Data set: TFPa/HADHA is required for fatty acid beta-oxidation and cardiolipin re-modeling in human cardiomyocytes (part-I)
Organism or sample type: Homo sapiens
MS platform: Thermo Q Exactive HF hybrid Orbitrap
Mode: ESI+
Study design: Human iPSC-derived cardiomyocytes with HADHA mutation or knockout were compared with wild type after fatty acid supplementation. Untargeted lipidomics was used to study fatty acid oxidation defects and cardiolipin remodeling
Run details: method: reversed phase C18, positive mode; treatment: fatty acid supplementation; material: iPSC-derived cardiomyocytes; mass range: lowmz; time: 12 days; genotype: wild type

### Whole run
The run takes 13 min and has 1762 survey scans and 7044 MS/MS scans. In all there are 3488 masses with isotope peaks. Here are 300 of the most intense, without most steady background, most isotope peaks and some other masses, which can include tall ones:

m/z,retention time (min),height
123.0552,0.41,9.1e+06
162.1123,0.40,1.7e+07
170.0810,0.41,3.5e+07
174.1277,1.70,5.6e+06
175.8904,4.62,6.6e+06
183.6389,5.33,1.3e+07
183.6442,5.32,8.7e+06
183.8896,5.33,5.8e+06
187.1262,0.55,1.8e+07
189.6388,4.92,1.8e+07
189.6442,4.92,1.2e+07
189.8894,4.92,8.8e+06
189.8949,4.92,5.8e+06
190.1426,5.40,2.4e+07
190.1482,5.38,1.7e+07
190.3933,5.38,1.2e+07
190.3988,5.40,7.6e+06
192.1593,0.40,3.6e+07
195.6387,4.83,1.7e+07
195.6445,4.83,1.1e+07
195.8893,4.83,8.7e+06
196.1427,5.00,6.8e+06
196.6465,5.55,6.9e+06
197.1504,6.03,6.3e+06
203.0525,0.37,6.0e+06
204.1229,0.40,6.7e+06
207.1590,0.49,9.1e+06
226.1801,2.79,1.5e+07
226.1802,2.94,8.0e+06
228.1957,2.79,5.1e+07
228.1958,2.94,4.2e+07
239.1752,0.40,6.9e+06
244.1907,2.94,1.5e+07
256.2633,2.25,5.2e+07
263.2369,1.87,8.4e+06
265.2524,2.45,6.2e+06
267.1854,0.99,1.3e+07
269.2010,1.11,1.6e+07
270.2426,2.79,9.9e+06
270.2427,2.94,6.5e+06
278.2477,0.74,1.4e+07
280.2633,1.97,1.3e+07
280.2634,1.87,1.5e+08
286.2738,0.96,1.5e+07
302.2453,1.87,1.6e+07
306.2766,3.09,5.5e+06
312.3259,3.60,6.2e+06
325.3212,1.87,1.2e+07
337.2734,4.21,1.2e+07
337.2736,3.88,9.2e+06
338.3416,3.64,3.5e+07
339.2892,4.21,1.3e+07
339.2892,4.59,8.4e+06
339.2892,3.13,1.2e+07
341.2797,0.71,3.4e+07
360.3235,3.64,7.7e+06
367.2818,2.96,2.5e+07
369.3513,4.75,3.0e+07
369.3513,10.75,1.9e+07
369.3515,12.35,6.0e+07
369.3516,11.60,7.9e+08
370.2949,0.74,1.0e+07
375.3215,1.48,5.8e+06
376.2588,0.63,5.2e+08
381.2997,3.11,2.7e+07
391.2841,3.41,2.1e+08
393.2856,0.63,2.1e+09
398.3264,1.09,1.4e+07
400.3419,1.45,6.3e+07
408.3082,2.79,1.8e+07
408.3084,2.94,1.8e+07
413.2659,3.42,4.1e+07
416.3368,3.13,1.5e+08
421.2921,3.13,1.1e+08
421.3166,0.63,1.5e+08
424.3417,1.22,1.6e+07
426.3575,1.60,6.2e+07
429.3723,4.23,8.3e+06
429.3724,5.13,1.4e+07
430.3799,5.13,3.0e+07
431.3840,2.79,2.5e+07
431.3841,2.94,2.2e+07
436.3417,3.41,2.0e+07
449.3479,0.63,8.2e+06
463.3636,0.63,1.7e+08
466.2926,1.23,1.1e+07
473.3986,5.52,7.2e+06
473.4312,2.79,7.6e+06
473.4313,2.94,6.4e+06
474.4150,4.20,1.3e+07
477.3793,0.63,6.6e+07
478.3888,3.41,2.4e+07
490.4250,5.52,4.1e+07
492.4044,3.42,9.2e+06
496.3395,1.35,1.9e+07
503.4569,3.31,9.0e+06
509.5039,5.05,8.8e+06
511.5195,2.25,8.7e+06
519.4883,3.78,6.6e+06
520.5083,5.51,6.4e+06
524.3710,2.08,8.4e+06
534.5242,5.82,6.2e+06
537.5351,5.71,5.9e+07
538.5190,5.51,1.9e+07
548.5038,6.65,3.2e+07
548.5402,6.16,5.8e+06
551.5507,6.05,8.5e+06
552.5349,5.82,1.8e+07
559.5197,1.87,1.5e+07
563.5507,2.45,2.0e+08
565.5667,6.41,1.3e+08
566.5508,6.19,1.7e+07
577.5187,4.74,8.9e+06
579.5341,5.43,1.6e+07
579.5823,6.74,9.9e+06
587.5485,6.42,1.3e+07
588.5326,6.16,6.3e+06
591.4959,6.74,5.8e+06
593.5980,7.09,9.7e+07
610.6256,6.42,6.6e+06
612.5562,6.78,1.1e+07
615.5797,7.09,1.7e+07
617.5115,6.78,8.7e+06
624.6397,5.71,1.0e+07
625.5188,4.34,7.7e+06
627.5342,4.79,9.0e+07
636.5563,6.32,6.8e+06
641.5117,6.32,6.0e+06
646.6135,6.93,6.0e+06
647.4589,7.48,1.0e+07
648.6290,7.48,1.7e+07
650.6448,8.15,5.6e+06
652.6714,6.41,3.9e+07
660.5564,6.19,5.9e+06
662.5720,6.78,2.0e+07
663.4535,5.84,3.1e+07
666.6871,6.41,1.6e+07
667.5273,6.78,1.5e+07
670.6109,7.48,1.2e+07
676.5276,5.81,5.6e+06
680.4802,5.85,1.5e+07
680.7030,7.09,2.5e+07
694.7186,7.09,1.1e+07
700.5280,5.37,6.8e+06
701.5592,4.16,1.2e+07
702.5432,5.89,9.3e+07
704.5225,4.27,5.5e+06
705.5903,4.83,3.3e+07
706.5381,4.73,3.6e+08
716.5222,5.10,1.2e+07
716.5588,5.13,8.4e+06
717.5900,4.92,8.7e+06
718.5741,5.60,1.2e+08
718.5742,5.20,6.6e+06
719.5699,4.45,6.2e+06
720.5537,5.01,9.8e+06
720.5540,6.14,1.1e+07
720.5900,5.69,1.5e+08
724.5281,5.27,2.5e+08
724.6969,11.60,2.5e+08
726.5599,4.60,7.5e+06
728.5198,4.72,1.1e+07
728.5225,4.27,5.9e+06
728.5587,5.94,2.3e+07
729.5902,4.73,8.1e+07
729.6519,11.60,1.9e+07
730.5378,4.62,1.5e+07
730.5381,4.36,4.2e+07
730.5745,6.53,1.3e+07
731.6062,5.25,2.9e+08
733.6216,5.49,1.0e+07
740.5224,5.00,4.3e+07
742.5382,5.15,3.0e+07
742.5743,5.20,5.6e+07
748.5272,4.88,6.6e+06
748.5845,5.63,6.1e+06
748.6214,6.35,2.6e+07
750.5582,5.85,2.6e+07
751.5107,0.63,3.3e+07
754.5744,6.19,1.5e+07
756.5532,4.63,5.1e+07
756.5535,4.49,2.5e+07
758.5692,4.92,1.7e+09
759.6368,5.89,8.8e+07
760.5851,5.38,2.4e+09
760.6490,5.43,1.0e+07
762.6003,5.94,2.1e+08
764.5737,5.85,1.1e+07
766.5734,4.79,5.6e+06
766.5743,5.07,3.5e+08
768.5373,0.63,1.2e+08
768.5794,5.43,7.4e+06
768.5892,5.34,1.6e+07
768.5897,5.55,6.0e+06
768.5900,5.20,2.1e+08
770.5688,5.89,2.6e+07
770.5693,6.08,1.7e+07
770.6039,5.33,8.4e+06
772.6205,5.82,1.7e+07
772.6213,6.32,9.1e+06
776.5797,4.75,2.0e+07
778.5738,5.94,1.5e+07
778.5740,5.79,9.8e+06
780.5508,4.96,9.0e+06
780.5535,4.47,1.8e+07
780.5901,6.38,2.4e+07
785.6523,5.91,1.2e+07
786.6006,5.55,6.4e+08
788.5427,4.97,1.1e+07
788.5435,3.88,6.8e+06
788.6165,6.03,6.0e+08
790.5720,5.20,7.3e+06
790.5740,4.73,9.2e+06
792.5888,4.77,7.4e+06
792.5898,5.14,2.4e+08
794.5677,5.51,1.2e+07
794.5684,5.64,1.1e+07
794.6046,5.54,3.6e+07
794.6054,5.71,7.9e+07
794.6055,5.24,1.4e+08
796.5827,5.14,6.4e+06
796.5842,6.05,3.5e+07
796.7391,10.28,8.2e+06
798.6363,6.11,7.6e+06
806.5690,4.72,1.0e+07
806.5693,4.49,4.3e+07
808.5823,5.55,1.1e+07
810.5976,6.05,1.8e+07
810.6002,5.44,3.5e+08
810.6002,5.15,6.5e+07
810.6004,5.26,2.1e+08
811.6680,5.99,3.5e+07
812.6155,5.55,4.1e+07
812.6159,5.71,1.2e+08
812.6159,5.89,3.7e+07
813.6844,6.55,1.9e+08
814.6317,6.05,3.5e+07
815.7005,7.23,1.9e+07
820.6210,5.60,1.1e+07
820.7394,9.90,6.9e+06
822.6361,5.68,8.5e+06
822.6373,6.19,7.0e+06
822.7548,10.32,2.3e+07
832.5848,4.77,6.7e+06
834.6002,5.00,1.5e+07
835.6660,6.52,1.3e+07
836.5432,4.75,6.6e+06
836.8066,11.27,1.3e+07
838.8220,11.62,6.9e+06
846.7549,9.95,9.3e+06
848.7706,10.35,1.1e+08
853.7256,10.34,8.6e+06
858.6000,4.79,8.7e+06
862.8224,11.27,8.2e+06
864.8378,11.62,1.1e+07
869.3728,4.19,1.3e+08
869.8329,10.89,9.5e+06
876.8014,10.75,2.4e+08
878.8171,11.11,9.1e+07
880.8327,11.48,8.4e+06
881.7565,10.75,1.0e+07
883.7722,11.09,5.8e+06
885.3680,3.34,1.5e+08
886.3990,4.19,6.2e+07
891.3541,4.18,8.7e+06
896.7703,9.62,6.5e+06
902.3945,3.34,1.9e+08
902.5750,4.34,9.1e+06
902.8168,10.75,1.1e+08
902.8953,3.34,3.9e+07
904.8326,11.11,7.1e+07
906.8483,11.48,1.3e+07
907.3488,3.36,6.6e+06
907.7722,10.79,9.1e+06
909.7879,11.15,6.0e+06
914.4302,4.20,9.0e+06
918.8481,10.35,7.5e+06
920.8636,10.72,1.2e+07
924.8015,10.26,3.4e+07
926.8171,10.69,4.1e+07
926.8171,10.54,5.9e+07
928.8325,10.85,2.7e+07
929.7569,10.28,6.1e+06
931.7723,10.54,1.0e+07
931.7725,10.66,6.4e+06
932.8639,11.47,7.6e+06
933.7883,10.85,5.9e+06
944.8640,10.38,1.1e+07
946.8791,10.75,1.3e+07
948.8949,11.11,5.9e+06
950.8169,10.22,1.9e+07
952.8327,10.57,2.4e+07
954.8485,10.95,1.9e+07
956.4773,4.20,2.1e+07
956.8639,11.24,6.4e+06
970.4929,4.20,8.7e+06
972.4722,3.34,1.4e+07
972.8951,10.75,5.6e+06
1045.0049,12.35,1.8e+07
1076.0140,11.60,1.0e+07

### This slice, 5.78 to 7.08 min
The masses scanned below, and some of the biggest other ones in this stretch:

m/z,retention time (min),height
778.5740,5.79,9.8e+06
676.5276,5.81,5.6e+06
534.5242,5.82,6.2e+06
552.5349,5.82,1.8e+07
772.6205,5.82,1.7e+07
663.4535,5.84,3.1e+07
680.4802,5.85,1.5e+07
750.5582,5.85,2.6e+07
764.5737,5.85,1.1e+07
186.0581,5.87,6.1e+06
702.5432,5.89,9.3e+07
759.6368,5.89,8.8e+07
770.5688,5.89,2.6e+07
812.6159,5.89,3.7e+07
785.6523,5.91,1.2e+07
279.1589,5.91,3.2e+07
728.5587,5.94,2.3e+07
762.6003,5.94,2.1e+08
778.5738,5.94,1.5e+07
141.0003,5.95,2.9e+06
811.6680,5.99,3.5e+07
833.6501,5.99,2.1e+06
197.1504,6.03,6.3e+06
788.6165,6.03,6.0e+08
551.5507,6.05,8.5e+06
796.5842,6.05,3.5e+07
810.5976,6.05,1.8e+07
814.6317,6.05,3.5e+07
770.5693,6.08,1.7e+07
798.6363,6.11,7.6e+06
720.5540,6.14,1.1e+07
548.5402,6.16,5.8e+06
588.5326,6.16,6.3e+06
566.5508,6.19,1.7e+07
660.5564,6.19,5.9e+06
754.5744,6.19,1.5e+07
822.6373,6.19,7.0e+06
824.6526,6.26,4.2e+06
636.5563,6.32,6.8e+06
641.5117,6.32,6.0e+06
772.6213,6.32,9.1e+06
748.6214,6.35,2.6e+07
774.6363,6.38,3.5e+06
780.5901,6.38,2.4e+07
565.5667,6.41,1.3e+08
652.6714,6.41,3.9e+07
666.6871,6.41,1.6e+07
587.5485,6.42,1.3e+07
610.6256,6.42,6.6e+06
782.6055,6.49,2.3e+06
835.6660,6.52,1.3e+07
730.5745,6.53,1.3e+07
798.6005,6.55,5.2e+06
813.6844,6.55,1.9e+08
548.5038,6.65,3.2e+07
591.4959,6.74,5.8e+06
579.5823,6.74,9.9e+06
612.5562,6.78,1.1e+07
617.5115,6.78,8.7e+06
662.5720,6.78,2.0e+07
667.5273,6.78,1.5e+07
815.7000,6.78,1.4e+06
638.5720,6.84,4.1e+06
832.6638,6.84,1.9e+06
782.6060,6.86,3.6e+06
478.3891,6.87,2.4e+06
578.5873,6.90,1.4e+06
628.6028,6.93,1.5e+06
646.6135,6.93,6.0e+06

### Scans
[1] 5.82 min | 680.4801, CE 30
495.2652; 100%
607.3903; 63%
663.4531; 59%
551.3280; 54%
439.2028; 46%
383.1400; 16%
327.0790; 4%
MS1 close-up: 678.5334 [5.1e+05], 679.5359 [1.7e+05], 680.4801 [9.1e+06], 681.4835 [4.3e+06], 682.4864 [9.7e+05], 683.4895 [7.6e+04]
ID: [M+NH4]+ of C42H63O4P, probably Tris(2,4-di-tert-butylphenyl)phosphate, CC(C)(C)c1ccc(OP(=O)(Oc2ccc(C(C)(C)C)cc2C(C)(C)C)Oc2ccc(C(C)(C)C)cc2C(C)(C)C)c(C(C)(C)C)c1. Likely class: Organic phosphoric acids and derivatives.
Chance of each structure for C42H63O4P [M+NH4]+:
- Tris(2,4-di-tert-butylphenyl)phosphate, CC(C)(C)c1ccc(OP(=O)(Oc2ccc(C(C)(C)C)cc2C(C)(C)C)Oc2ccc(C(C)(C)C)cc2C(C)(C)C)c(C(C)(C)C)c1, p=0.72
- tris(3,5-ditert-butylphenyl) phosphate, CC(C)(C)c1cc(OP(=O)(Oc2cc(C(C)(C)C)cc(C(C)(C)C)c2)Oc2cc(C(C)(C)C)cc(C(C)(C)C)c2)cc(C(C)(C)C)c1, p=0.04
- other, p=0.24
Annotated peaks:
- m/z 663.4531 C42H64O4P+ loss of NH3
- m/z 607.3903 C38H56O4P+ loss of C4H11N
- m/z 551.3280 C34H48O4P+
- m/z 495.2652 C30H40O4P+
- m/z 439.2028 C26H32O4P+
- m/z 383.1400 C22H24O4P+

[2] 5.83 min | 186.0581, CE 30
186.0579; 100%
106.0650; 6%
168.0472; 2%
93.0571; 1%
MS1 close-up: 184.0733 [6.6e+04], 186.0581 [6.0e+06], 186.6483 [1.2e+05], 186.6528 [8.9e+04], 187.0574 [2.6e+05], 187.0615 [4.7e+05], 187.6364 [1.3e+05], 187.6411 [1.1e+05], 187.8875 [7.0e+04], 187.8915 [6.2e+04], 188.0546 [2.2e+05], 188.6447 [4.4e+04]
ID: Tentative composition C8H12NO2S+. This spectrum alone may not be enough to confirm it.
Annotated peaks:
- m/z 186.0579 C8H12NO2S+ (precursor)
- m/z 168.0472 C8H10NOS+ loss of H2O
- m/z 106.0650 C7H8N+ loss of CH4O2S
- m/z 93.0571 C6H7N+•

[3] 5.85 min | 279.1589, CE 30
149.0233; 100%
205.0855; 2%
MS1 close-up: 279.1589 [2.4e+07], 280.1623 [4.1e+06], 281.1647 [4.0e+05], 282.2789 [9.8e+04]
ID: Tentatively Dibutyl phthalate, CCCCOC(=O)c1ccccc1C(=O)OCCCC or a related isomer (C16H22O4, [M+H]+). Likely class: Benzene and substituted derivatives.
Chance of each structure for C16H22O4 [M+H]+:
- Dibutyl phthalate, CCCCOC(=O)c1ccccc1C(=O)OCCCC, p=0.44
- Diisobutyl phthalate, CC(C)COC(=O)c1ccccc1C(=O)OCC(C)C, p=0.06
- Octyl hydrogen phthalate, CCCCCCCCOC(=O)c1ccccc1C(=O)O, p=0.05
- other, p=0.45
Annotated peaks:
- m/z 149.0233 C8H5O3+

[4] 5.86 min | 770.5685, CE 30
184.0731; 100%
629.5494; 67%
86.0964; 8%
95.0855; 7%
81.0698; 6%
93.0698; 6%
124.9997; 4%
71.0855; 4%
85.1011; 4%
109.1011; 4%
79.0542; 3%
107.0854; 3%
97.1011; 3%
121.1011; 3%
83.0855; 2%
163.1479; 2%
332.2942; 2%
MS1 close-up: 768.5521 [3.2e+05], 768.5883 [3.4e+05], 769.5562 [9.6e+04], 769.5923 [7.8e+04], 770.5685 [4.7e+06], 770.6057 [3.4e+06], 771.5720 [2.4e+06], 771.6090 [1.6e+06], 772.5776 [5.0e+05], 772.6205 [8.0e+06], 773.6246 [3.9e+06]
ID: Ion formula C43H81NO8P+; adduct and structure open. Likely class: Glycerophospholipids.
Annotated peaks:
- m/z 629.5494 C41H73O4+
- m/z 184.0731 C5H15NO4P+
- m/z 124.9997 C2H6O4P+
- m/z 95.0855 C7H11+
- m/z 93.0698 C7H9+
- m/z 86.0964 C5H12N+
- m/z 81.0698 C6H9+

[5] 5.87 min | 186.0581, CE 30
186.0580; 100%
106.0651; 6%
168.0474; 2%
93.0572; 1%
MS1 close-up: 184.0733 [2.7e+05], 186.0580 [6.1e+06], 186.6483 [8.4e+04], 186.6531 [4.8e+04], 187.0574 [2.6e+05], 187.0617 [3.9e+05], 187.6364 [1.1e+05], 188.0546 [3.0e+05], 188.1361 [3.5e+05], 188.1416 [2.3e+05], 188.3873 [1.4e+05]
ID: Tentative composition C8H12NO2S+. This spectrum alone may not be enough to confirm it.
Annotated peaks:
- m/z 186.0580 C8H12NO2S+ (precursor)
- m/z 168.0474 C8H10NOS+ loss of H2O
- m/z 106.0651 C7H8N+ loss of CH4O2S
- m/z 93.0572 C6H7N+•

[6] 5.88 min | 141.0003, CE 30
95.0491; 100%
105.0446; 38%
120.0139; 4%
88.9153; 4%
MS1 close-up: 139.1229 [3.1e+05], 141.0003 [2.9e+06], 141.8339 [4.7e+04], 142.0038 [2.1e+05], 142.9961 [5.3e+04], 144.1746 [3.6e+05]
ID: Ion formula C6H5O2S+; adduct and structure open. This scan alone may not settle the call. Much of the strong signal is not assigned to this ion.

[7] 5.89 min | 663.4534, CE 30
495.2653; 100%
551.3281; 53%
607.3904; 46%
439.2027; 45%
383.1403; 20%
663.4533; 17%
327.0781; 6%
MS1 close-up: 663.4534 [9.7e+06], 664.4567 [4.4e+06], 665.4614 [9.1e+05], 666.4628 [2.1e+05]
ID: Appears at about the same time as scan 1, and together they fit one molecule, C42H63O4P, as [M+NH4]+ there and [M+H]+ here. Neutral formula C42H63O4P ([M+H]+); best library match Tris(2,4-di-tert-butylphenyl)phosphate, SMILES CC(C)(C)c1cc(C(C)(C)C)ccc1OP(=O)(Oc1ccc(C(C)(C)C)cc1C(C)(C)C)Oc1ccc(C(C)(C)C)cc1C(C)(C)C. Compound class: Organic acids and derivatives > Organic phosphoric acids and derivatives.
Annotated peaks:
- m/z 663.4533 C42H64O4P+ (precursor)
- m/z 607.3904 C38H56O4P+ loss of C4H8
- m/z 551.3281 C34H48O4P+
- m/z 495.2653 C30H40O4P+
- m/z 439.2027 C26H32O4P+
- m/z 383.1403 C22H24O4P+

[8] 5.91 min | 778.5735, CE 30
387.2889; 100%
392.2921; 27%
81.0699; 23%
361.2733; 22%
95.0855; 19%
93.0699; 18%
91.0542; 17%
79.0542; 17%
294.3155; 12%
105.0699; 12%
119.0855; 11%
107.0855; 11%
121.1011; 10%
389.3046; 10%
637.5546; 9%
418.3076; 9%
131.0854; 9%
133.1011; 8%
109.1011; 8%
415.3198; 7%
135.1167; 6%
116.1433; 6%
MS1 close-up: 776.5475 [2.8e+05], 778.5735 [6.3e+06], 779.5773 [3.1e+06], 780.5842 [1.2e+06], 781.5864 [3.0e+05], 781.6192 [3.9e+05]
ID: Tentatively the lipid PE O-40:6 (C45H80NO7P, [M+H]+).
Annotated peaks:
- m/z 637.5546 C43H73O3+
- m/z 418.3076 C22H45NO4P+
- m/z 415.3198 C27H43O3+
- m/z 392.2921 C20H43NO4P+
- m/z 389.3046 C25H41O3+
- m/z 387.2889 C25H39O3+
- m/z 361.2733 C23H37O3+
- m/z 294.3155 C20H40N+
- m/z 135.1167 C10H15+
- m/z 133.1011 C10H13+
- m/z 131.0854 C10H11+
- m/z 121.1011 C9H13+
- m/z 119.0855 C9H11+
- m/z 116.1433 C7H18N+
- m/z 109.1011 C8H13+
- m/z 107.0855 C8H11+
- m/z 105.0699 C8H9+
- m/z 95.0855 C7H11+
- m/z 93.0699 C7H9+
- m/z 91.0542 C7H7+
- m/z 81.0699 C6H9+
- m/z 79.0542 C6H7+

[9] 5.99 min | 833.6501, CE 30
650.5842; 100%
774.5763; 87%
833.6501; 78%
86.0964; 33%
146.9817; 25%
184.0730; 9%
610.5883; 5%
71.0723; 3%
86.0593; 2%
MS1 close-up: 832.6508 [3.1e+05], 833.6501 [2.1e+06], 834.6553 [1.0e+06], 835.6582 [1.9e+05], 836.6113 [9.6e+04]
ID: C47H91N2NaO6P+; most likely C47H91N2O6P as [M+Na]+. No structure assigned. Likely class: Sphingolipids.
Annotated peaks:
- m/z 833.6501 C47H91N2NaO6P+ (precursor)
- m/z 774.5763 C44H82NNaO6P+ loss of C3H9N
- m/z 610.5883 C40H77NNaO+
- m/z 146.9817 C2H5NaO4P+
- m/z 86.0964 C5H12N+

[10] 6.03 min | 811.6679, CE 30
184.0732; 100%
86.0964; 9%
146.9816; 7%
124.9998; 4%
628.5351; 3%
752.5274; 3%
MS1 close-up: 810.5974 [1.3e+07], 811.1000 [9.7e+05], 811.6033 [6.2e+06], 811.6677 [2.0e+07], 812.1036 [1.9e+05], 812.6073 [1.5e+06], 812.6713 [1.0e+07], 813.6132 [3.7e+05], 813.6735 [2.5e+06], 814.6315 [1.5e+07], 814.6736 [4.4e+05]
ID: Comes out with scan 9, and the two masses fit one molecule, C47H91N2O6P, as [M+Na]+ there and [M+H]+ here. [M+H]+ of SM 42:3;O2, C47H91N2O6P.
Annotated peaks:
- m/z 184.0732 C5H15NO4P+
- m/z 86.0964 C5H12N+

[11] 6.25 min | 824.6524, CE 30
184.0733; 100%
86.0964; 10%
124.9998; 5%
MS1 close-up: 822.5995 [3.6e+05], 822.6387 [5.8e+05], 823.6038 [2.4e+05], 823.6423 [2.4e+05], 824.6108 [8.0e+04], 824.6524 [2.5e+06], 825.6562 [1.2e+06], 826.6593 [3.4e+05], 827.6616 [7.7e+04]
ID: [M+H]+ of PC O-40:4, C48H90NO7P.
Annotated peaks:
- m/z 184.0733 C5H15NO4P+
- m/z 124.9998 C2H6O4P+
- m/z 86.0964 C5H12N+

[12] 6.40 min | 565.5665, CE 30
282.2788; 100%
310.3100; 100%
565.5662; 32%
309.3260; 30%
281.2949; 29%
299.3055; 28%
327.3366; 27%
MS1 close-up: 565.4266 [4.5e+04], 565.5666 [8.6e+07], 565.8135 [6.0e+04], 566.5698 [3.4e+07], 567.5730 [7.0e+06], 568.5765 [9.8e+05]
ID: Ion formula C36H73N2O2+; adduct and structure open. Likely class: Fatty Acyls.
Annotated peaks:
- m/z 565.5662 C36H73N2O2+ (precursor)
- m/z 327.3366 C20H43N2O+
- m/z 310.3100 C20H40NO+
- m/z 309.3260 C20H41N2+
- m/z 299.3055 C18H39N2O+
- m/z 282.2788 C18H36NO+
- m/z 281.2949 C18H37N2+

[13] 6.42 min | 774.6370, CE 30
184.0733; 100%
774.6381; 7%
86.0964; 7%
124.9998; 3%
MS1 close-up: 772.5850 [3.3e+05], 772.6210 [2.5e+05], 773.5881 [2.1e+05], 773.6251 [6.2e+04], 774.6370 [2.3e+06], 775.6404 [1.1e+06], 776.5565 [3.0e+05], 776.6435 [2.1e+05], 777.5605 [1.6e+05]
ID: C44H89NO7P+; most likely C44H88NO7P as [M+H]+. No structure assigned. Likely class: Glycerophospholipids.
Annotated peaks:
- m/z 774.6381 C44H89NO7P+ (precursor)
- m/z 184.0733 C5H15NO4P+
- m/z 86.0964 C5H12N+

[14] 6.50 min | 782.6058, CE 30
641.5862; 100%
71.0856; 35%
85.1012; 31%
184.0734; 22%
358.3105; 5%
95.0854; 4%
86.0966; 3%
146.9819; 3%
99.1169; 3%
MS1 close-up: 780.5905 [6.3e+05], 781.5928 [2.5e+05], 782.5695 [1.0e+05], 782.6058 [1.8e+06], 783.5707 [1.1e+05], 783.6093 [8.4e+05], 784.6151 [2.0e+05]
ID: Ion formula C45H85NO7P+; adduct and structure open. Likely class: Glycerophospholipids.
Annotated peaks:
- m/z 641.5862 C43H77O3+
- m/z 358.3105 C24H40NO+
- m/z 184.0734 C5H15NO4P+
- m/z 85.1012 C6H13+
- m/z 71.0856 C5H11+

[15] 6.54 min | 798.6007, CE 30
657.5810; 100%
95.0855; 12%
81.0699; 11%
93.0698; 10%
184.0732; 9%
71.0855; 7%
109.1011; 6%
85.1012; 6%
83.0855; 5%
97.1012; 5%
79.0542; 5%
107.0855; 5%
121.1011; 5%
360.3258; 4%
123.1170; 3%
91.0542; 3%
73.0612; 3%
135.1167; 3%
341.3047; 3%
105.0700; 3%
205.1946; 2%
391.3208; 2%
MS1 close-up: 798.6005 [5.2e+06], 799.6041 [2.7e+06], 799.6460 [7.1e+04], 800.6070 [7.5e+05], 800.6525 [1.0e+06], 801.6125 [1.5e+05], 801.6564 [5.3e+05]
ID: Ion formula C45H85NO8P+; adduct and structure open. Likely class: Glycerophospholipids.
Annotated peaks:
- m/z 657.5810 C43H77O4+
- m/z 360.3258 C24H42NO+
- m/z 184.0732 C5H15NO4P+
- m/z 121.1011 C9H13+
- m/z 109.1011 C8H13+
- m/z 107.0855 C8H11+
- m/z 97.1012 C7H13+
- m/z 95.0855 C7H11+
- m/z 93.0698 C7H9+
- m/z 85.1012 C6H13+
- m/z 83.0855 C6H11+
- m/z 81.0699 C6H9+
- m/z 79.0542 C6H7+
- m/z 71.0855 C5H11+

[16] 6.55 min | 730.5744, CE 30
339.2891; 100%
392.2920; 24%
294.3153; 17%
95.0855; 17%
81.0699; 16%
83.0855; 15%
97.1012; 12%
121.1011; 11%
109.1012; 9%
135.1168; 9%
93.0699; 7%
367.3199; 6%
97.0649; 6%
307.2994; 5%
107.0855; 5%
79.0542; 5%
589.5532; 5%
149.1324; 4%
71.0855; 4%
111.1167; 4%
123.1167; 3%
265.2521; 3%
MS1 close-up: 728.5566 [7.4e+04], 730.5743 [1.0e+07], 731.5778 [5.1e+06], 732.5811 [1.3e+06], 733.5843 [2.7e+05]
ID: Ion formula C41H81NO7P+; adduct and structure open. Likely class: Glycerophospholipids.
Annotated peaks:
- m/z 392.2920 C20H43NO4P+
- m/z 367.3199 C23H43O3+
- m/z 339.2891 C21H39O3+
- m/z 307.2994 C21H39O+
- m/z 294.3153 C20H40N+
- m/z 149.1324 C11H17+
- m/z 135.1168 C10H15+
- m/z 121.1011 C9H13+
- m/z 109.1012 C8H13+
- m/z 107.0855 C8H11+
- m/z 97.1012 C7H13+
- m/z 97.0649 C6H9O+
- m/z 95.0855 C7H11+
- m/z 93.0699 C7H9+
- m/z 83.0855 C6H11+
- m/z 81.0699 C6H9+
- m/z 79.0542 C6H7+
- m/z 71.0855 C5H11+

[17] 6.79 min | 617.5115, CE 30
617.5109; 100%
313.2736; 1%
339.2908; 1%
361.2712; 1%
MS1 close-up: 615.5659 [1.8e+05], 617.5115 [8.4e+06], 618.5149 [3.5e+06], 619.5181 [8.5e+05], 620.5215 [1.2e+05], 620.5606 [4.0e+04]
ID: Tentative composition C37H70NaO5+.
Annotated peaks:
- m/z 617.5109 C37H70NaO5+ (precursor)
- m/z 361.2712 C21H38NaO3+
- m/z 313.2736 C19H37O3+

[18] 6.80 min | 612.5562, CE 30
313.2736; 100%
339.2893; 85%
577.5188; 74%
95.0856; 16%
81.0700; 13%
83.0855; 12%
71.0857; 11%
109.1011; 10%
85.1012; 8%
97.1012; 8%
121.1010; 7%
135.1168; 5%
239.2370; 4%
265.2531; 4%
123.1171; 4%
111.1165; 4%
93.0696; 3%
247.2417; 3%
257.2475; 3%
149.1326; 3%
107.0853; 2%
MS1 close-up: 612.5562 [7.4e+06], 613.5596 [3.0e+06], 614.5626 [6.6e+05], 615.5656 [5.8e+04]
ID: [M+NH4]+ of DG 16:0_18:1, C37H70O5 (rule-based lipid annotation).
Annotated peaks:
- m/z 577.5188 C37H69O4+ loss of H2O + NH3
- m/z 339.2893 C21H39O3+
- m/z 313.2736 C19H37O3+
- m/z 135.1168 C10H15+
- m/z 121.1010 C9H13+
- m/z 109.1011 C8H13+
- m/z 97.1012 C7H13+
- m/z 95.0856 C7H11+
- m/z 85.1012 C6H13+
- m/z 83.0855 C6H11+
- m/z 81.0700 C6H9+
- m/z 71.0857 C5H11+

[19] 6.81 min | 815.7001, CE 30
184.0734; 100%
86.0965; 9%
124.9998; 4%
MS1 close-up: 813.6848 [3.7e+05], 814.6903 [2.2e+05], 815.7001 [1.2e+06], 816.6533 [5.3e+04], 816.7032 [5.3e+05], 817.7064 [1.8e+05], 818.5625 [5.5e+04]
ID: [M+H]+ of SM 42:1;O2, C47H95N2O6P.
Annotated peaks:
- m/z 184.0734 C5H15NO4P+
- m/z 124.9998 C2H6O4P+
- m/z 86.0965 C5H12N+

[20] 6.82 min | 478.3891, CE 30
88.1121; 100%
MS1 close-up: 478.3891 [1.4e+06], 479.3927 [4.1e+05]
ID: Ion formula C29H52NO4+; adduct and structure open. Likely class: Steroids and steroid derivatives.
Annotated peaks:
- m/z 88.1121 C5H14N+

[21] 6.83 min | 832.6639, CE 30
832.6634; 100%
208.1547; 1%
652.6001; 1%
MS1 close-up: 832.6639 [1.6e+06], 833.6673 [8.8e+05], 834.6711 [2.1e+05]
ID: [M+Na]+ of HexCer 42:2;O2, C48H91NO8. This ion alone may not settle the call.
Annotated peaks:
- m/z 832.6634 C48H91NNaO8+ (precursor)
- m/z 652.6001 C42H79NNaO2+
- m/z 208.1547 C9H22NO4+

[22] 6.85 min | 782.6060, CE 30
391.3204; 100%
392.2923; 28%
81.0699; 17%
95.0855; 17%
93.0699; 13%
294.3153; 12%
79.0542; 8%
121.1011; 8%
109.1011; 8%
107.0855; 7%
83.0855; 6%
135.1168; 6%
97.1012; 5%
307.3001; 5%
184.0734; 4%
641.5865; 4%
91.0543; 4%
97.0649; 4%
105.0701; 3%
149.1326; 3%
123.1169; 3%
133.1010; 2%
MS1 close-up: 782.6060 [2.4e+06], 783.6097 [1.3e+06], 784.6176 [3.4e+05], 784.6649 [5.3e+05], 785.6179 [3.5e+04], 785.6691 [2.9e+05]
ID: Ion formula C45H85NO7P+; adduct and structure open. Likely class: Glycerophospholipids.
Annotated peaks:
- m/z 641.5865 C43H77O3+
- m/z 392.2923 C20H43NO4P+
- m/z 391.3204 C25H43O3+
- m/z 307.3001 C21H39O+
- m/z 294.3153 C20H40N+
- m/z 184.0734 C5H15NO4P+
- m/z 135.1168 C10H15+
- m/z 121.1011 C9H13+
- m/z 109.1011 C8H13+
- m/z 107.0855 C8H11+
- m/z 97.1012 C7H13+
- m/z 95.0855 C7H11+
- m/z 93.0699 C7H9+
- m/z 91.0543 C7H7+
- m/z 83.0855 C6H11+
- m/z 81.0699 C6H9+
- m/z 79.0542 C6H7+

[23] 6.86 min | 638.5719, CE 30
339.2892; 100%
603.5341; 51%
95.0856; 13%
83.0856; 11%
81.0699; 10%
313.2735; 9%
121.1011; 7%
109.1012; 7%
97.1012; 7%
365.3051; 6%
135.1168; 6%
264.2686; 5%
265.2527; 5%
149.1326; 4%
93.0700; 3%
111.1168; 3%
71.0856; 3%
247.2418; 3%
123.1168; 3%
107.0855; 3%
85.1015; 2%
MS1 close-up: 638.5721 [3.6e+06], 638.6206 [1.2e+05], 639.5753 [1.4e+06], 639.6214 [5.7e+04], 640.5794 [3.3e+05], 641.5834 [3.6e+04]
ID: diacylglycerol; DG 18:1_18:1; C39H72O5; [M+NH4]+.
Annotated peaks:
- m/z 603.5341 C39H71O4+ loss of H2O + NH3
- m/z 365.3051 C23H41O3+
- m/z 339.2892 C21H39O3+
- m/z 313.2735 C19H37O3+
- m/z 265.2527 C18H33O+
- m/z 264.2686 C18H34N+
- m/z 135.1168 C10H15+
- m/z 121.1011 C9H13+
- m/z 109.1012 C8H13+
- m/z 97.1012 C7H13+
- m/z 95.0856 C7H11+
- m/z 83.0856 C6H11+
- m/z 81.0699 C6H9+

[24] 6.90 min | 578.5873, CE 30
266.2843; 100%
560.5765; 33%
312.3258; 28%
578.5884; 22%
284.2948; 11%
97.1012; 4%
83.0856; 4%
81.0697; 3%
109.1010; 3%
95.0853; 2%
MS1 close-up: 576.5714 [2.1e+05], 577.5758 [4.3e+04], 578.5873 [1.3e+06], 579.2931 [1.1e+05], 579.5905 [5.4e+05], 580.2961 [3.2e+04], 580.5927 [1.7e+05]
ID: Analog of Cer 38:0;O2; mass difference -18.0106, -H2O. That gives C38H76NO2+. Likely change: water lost: an anhydro form, or an in-source dehydration ion of the same compound. The link is tentative.
Annotated peaks:
- m/z 578.5884 C38H76NO2+ (precursor)
- m/z 560.5765 C38H74NO+ loss of H2O
- m/z 312.3258 C20H42NO+
- m/z 284.2948 C18H38NO+
- m/z 266.2843 C18H36N+
- m/z 109.1010 C8H13+
- m/z 97.1012 C7H13+
- m/z 95.0853 C7H11+

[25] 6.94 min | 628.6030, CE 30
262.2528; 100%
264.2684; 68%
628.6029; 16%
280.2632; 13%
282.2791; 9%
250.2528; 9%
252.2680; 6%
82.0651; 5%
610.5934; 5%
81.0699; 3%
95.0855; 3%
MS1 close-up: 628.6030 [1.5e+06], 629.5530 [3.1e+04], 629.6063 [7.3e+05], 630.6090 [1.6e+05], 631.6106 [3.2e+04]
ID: Ion formula C42H78NO2+; adduct and structure open.
Annotated peaks:
- m/z 628.6029 C42H78NO2+ (precursor)
- m/z 610.5934 C42H76NO+ loss of H2O
- m/z 282.2791 C18H36NO+
- m/z 280.2632 C18H34NO+
- m/z 264.2684 C18H34N+
- m/z 262.2528 C18H32N+
- m/z 252.2680 C17H34N+
- m/z 250.2528 C17H32N+
- m/z 82.0651 C5H8N+

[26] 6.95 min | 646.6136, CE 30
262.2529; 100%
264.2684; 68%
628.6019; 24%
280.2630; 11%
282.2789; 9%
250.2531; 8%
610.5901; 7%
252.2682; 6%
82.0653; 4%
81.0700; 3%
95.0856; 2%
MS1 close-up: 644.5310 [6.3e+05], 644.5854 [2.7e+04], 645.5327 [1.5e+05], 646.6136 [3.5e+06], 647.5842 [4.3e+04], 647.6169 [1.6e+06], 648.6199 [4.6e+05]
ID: Lipid: Cer 42:3;O2 (C42H79NO3, [M+H]+).
Annotated peaks:
- m/z 628.6019 C42H78NO2+ loss of H2O
- m/z 282.2789 C18H36NO+
- m/z 280.2630 C18H34NO+
- m/z 264.2684 C18H34N+
- m/z 262.2529 C18H32N+
- m/z 252.2682 C17H34N+
- m/z 250.2531 C17H32N+

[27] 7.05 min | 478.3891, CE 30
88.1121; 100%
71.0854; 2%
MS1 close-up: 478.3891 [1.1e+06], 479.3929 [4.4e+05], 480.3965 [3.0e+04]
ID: Ion formula C29H52NO4+; adduct and structure open. Likely class: Steroids and steroid derivatives.
Annotated peaks:
- m/z 88.1121 C5H14N+

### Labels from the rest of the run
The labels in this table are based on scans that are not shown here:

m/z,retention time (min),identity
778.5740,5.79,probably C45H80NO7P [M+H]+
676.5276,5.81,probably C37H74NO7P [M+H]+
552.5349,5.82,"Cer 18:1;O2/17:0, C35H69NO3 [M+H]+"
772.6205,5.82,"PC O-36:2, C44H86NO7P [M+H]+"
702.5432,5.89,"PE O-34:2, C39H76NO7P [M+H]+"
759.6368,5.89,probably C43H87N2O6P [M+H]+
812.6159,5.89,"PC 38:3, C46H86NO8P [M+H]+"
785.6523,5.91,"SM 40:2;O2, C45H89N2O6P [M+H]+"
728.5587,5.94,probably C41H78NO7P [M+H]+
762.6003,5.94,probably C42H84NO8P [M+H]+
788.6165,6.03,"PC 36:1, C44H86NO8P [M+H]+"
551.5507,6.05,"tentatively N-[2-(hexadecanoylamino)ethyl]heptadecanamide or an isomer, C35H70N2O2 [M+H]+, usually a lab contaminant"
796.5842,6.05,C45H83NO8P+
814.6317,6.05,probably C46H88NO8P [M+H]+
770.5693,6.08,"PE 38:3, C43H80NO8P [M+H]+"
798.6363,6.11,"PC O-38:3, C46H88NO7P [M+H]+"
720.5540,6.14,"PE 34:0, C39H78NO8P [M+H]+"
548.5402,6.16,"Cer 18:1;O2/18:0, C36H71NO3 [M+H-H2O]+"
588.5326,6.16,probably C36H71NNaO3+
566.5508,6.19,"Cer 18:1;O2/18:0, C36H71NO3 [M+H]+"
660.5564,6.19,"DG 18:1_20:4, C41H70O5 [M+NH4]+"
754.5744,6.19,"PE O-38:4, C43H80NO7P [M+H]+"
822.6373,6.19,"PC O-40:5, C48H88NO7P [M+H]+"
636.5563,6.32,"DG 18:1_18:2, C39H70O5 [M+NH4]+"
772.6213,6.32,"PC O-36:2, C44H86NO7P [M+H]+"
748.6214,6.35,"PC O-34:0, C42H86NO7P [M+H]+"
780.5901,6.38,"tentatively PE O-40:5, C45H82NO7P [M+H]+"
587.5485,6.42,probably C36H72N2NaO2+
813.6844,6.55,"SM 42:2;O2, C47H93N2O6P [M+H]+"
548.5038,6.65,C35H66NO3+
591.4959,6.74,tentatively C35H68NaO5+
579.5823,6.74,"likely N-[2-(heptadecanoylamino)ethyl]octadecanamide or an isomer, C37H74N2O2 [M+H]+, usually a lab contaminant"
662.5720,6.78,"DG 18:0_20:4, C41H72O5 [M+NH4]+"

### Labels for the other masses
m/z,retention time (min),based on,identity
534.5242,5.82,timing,probably [M+H-H2O]+ of the molecule that gives 552.5349 (Cer 18:1;O2/17:0)
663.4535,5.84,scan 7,"putatively Tris(2,4-di-tert-butylphenyl)phosphate, C42H63O4P [M+H]+, usually a lab contaminant"
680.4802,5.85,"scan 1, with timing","probably [M+NH4]+ of the molecule that gives 663.4535 (putatively Tris(2,4-di-tert-butylphenyl)phosphate), usually a lab contaminant"
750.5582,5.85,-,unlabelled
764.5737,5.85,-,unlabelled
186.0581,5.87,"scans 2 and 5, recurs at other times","tentatively C8H12NO2S+ (perhaps background, or a peak's tail)"
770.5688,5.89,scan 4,C43H81NO8P+
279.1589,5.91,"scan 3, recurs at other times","tentatively Dibutyl phthalate or an isomer, C16H22O4 [M+H]+, usually a lab contaminant (perhaps background, or a peak's tail)"
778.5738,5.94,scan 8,"tentatively PE O-40:6, C45H80NO7P [M+H]+"
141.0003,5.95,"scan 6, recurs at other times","probably C6H5O2S+ (the spectrum may be mixed) (perhaps background, or a peak's tail)"
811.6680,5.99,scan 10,"SM 42:3;O2, C47H91N2O6P [M+H]+"
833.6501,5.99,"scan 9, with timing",probably [M+Na]+ of the molecule that gives 811.6680 (SM 42:3;O2)
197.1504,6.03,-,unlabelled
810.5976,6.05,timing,probably [M+Na]+ of the molecule that gives 788.6165 (PC 36:1)
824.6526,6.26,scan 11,"PC O-40:4, C48H90NO7P [M+H]+"
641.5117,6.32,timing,probably [M+Na]+ of the molecule that gives 636.5563 (DG 18:1_18:2)
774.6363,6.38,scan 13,probably C44H88NO7P [M+H]+
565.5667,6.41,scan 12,C36H73N2O2+
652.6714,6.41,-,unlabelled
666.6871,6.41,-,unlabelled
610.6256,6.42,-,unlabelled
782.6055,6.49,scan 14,C45H85NO7P+
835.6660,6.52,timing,probably [M+Na]+ of the molecule that gives 813.6844 (SM 42:2;O2)
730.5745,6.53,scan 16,C41H81NO7P+
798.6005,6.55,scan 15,C45H85NO8P+
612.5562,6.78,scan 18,"DG 16:0_18:1, C37H70O5 [M+NH4]+"
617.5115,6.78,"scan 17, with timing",probably [M+Na]+ of the molecule that gives 612.5562 (DG 16:0_18:1)
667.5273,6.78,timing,probably [M+Na]+ of the molecule that gives 662.5720 (DG 18:0_20:4)
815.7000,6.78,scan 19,"SM 42:1;O2, C47H95N2O6P [M+H]+"
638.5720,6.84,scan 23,"DG 18:1_18:1, C39H72O5 [M+NH4]+"
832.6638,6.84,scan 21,"likely HexCer 42:2;O2, C48H91NO8 [M+Na]+"
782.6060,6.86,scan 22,C45H85NO7P+
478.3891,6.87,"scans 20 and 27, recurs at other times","C29H52NO4+ (perhaps background, or a peak's tail)"
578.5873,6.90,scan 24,C38H76NO2+
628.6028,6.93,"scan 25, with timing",probably [M+H-H2O]+ of the molecule that gives 646.6135 (Cer 42:3;O2)
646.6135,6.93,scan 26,"Cer 42:3;O2, C42H79NO3 [M+H]+"

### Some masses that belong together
- At 5.82 min, 2 masses probably come from one molecule, Cer 18:1;O2/17:0 (C35H69NO3): 552.5349 [M+H]+ and 534.5242 [M+H-H2O]+.
- At 5.84 min, 2 masses probably come from one molecule, putatively Tris(2,4-di-tert-butylphenyl)phosphate (C42H63O4P), usually a lab contaminant: 663.4535 [M+H]+ and 680.4802 [M+NH4]+.
- At 5.99 min, 2 masses probably come from one molecule, SM 42:3;O2 (C47H91N2O6P): 811.6680 [M+H]+ and 833.6501 [M+Na]+.
- At 6.03 min, 2 masses probably come from one molecule, PC 36:1 (C44H86NO8P): 788.6165 [M+H]+ and 810.5976 [M+Na]+.
- At 6.32 min, 2 masses probably come from one molecule, DG 18:1_18:2 (C39H70O5): 636.5563 [M+NH4]+ and 641.5117 [M+Na]+.
- At 6.55 min, 2 masses probably come from one molecule, SM 42:2;O2 (C47H93N2O6P): 813.6844 [M+H]+ and 835.6660 [M+Na]+.
- At 6.78 min, 2 masses probably come from one molecule, DG 16:0_18:1 (C37H70O5): 612.5562 [M+NH4]+ and 617.5115 [M+Na]+.
- At 6.78 min, 2 masses probably come from one molecule, DG 18:0_20:4 (C41H72O5): 662.5720 [M+NH4]+ and 667.5273 [M+Na]+.
- At 6.93 min, 2 masses probably come from one molecule, Cer 42:3;O2 (C42H79NO3): 646.6135 [M+H]+ and 628.6028 [M+H-H2O]+.